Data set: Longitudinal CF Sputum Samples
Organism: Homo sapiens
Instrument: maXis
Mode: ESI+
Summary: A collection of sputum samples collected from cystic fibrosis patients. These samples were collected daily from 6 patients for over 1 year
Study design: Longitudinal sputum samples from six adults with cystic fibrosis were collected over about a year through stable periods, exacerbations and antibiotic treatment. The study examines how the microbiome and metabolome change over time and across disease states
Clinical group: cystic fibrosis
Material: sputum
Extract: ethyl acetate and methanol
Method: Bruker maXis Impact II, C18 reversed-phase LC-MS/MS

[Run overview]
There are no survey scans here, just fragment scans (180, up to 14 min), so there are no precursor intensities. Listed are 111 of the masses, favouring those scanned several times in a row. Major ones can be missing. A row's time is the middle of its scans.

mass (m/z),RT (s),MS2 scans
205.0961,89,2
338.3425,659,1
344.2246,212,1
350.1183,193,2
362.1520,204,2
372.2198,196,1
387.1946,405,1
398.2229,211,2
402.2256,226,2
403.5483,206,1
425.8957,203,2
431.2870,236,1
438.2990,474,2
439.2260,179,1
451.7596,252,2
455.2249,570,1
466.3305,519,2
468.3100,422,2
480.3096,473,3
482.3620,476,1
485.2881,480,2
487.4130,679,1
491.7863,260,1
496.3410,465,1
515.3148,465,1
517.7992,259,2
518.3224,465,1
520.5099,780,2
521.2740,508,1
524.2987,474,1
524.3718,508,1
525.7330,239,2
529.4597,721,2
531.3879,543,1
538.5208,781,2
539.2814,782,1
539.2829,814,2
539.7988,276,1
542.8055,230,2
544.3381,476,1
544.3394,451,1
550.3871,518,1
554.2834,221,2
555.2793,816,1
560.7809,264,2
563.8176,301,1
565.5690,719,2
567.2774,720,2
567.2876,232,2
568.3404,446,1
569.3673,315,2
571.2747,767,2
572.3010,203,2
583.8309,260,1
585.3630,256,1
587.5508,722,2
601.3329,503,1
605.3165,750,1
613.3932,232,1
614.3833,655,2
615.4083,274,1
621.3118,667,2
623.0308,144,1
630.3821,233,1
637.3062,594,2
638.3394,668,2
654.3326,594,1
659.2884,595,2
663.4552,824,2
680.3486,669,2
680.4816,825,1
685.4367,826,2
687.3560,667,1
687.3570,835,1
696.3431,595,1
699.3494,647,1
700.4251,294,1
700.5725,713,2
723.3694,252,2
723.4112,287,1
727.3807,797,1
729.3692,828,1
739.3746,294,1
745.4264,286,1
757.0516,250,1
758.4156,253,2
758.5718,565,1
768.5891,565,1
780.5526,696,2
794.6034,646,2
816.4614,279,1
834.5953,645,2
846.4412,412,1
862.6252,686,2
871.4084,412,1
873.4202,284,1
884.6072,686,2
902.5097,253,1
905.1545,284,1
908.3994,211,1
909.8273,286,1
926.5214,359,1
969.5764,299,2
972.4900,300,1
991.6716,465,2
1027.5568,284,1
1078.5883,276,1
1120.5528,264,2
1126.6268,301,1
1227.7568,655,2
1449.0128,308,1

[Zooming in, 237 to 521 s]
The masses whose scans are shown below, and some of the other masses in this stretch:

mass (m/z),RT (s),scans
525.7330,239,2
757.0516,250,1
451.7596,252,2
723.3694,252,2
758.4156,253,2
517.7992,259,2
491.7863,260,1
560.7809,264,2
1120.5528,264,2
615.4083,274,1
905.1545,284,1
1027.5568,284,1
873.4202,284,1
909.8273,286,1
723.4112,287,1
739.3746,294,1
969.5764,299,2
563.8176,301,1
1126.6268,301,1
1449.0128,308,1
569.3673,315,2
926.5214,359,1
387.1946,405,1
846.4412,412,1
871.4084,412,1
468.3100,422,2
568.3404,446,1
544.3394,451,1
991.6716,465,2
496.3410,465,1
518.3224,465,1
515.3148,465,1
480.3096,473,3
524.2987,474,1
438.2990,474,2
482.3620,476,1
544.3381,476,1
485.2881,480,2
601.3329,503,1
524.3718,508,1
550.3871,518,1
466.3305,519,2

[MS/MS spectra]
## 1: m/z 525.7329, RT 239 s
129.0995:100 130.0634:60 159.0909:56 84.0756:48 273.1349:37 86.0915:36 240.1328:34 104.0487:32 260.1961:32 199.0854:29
Fragments with one fitting formula: 159.0909 C10H11N2+, 104.0487 C7H6N+. Possible markers: 159.0909 (tryptophan immonium).

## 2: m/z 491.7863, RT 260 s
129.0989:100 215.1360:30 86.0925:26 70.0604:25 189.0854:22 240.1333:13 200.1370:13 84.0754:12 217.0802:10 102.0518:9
No confident match or formula.

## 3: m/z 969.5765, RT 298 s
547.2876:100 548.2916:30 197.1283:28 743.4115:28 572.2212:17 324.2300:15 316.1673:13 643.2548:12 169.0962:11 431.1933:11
Best ion formula, uncertain: C48H77N10O11+. Estimated probability 0.65.
Annotated peaks:
  197.1283 = C10H17N2O2+

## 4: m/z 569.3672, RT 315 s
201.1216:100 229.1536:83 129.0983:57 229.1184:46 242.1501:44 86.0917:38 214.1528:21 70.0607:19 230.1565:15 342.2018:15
Ion C27H49N6O7+, likely [M+H]+ of C27H48N6O7; structure open. Estimated probability 0.71.
Annotated peaks:
  342.2018 = C16H28N3O5+
  242.1501 = C11H20N3O3+
  229.1184 = C10H17N2O4+

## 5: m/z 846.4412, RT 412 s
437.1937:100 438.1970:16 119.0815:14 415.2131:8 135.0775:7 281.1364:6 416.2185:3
Best ion formula, uncertain: C48H64NO12+. Another ion of the same compound would help confirm this. Estimated probability 0.69.
Annotated peaks:
  437.1937 = C26H29O6+
  415.2131 = C24H31O6+

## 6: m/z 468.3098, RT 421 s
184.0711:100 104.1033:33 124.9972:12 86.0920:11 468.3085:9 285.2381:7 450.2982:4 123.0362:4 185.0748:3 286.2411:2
The ion is C22H47NO7P+. This scan alone may not settle the call.

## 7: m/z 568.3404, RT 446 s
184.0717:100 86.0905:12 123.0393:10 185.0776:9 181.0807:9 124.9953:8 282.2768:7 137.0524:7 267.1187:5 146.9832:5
The ion is C30H51NO7P+. This scan alone may not settle the call.

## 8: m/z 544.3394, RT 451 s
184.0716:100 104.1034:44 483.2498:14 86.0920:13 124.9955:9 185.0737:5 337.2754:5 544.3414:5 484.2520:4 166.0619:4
The ion is C28H51NO7P+. This scan alone may not settle the call.

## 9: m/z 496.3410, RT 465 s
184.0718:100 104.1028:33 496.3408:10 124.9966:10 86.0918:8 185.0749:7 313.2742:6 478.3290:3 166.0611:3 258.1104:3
Best ion formula, uncertain: C24H51NO7P+. This scan alone may not settle the call.

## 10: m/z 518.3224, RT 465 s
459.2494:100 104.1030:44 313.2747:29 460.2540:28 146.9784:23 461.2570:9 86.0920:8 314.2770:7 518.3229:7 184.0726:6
Probably LPC 16:0, C24H50NO7P, as [M+Na]+. Estimated probability 0.85.
Annotated peaks:
  518.3229 = precursor
  459.2494 = C21H41NaO7P+ (C3H9N lost)
  313.2747 = C19H37O3+

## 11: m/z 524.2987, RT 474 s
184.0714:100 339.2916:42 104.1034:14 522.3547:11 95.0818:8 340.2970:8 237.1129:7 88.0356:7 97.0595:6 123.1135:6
Best ion formula, uncertain: C24H47NO9P+. This scan alone may not settle the call.

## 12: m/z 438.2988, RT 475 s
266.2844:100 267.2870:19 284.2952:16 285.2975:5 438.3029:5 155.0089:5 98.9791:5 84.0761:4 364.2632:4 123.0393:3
Probably LPE O-16:1, C21H44NO6P, as [M+H]+. Another ion of the same compound would help confirm this. Estimated probability 0.71.
Annotated peaks:
  438.3029 = precursor
  284.2952 = C18H38NO+ (C3H7O5P lost)
  266.2844 = C18H36N+ (C3H9O6P lost)

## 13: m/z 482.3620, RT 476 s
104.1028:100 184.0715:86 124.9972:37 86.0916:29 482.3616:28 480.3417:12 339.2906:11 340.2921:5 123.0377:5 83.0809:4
The ion is C24H53NO6P+. This scan alone may not settle the call. Much of the strong signal is not assigned to this ion.

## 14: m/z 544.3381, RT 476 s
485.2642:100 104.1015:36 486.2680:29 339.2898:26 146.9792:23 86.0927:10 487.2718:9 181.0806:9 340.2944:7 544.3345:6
Ion C26H52NNaO7P+, likely [M+Na]+ of C26H52NO7P; structure open. Estimated probability 0.92. Class: Glycerophospholipids. This scan alone may not settle the call.
Annotated peaks:
  544.3345 = precursor
  485.2642 = C23H43NaO7P+ (C3H9N lost)
  339.2898 = C21H39O3+

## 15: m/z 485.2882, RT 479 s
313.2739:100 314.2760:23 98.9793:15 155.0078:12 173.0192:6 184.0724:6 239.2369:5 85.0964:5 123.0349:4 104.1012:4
Probably LPG 16:0, C22H45O9P, as [M+H]+. Another ion of the same compound would help confirm this. Estimated probability 0.76.
Annotated peaks:
  313.2739 = C19H37O3+ (C3H9O6P lost)
  239.2369 = C16H31O+

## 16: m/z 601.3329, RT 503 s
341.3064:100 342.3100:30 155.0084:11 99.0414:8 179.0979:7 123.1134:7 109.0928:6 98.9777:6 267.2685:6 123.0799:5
A weak lead: LPI 18:0, C27H53O12P, [M+H]+. Estimated probability 0.52.
Annotated peaks:
  341.3064 = C21H41O3+
  267.2685 = C18H35O+
  123.0799 = C8H11O+

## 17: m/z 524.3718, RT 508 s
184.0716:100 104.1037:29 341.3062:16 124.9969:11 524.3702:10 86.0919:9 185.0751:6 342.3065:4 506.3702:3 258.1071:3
The ion is C26H55NO7P+. This scan alone may not settle the call.

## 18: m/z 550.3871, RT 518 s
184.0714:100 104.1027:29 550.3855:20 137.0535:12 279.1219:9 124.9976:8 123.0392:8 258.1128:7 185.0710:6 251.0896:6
Best ion formula, uncertain: C28H57NO7P+. This scan alone may not settle the call.

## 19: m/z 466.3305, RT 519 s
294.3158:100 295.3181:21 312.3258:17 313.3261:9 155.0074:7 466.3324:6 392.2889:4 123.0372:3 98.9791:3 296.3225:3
A weak lead: LPE O-18:1, C23H48NO6P, [M+H]+. Another ion of the same compound would help confirm this. Estimated probability 0.57.
Annotated peaks:
  466.3324 = precursor
  312.3258 = C20H42NO+ (C3H7O5P lost)
  294.3158 = C20H40N+ (C3H9O6P lost)

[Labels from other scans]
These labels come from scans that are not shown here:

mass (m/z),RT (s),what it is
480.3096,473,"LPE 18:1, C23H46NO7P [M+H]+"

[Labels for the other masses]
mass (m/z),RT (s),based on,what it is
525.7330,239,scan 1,unlabelled
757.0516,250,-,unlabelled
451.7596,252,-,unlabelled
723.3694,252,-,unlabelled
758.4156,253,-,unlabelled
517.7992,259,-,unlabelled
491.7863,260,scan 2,unlabelled
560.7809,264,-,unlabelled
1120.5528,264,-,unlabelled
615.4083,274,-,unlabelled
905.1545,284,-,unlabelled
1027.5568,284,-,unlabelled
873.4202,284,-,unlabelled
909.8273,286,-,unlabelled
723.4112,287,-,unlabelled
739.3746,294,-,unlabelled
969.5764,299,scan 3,tentatively C48H77N10O11+
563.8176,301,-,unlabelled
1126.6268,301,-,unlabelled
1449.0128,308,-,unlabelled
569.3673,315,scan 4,probably C27H48N6O7 [M+H]+
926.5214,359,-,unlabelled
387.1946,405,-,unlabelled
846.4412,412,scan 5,tentatively C48H64NO12+
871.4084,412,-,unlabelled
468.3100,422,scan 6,probably C22H47NO7P+
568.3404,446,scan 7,probably C30H51NO7P+
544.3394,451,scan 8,probably C28H51NO7P+
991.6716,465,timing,probably [2M+H]+ of the molecule that gives 518.3224 (likely LPC 16:0)
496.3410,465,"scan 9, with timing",probably [M+H]+ of the molecule that gives 518.3224 (likely LPC 16:0)
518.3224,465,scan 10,"likely LPC 16:0, C24H50NO7P [M+Na]+"
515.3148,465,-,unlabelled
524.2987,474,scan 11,tentatively C24H47NO9P+
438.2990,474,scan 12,"likely LPE O-16:1, C21H44NO6P [M+H]+"
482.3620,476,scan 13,probably C24H53NO6P+ (the spectrum may be mixed)
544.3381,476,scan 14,probably C26H52NO7P [M+Na]+
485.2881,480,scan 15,"likely LPG 16:0, C22H45O9P [M+H]+"
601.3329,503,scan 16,"tentatively LPI 18:0, C27H53O12P [M+H]+"
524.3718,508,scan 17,probably C26H55NO7P+
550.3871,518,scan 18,tentatively C28H57NO7P+
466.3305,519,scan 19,"tentatively LPE O-18:1, C23H48NO6P [M+H]+"

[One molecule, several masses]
- At 465 s, 3 masses probably come from one molecule, likely LPC 16:0 (C24H50NO7P): 518.3224 [M+Na]+, 496.3410 [M+H]+ and 991.6716 [2M+H]+.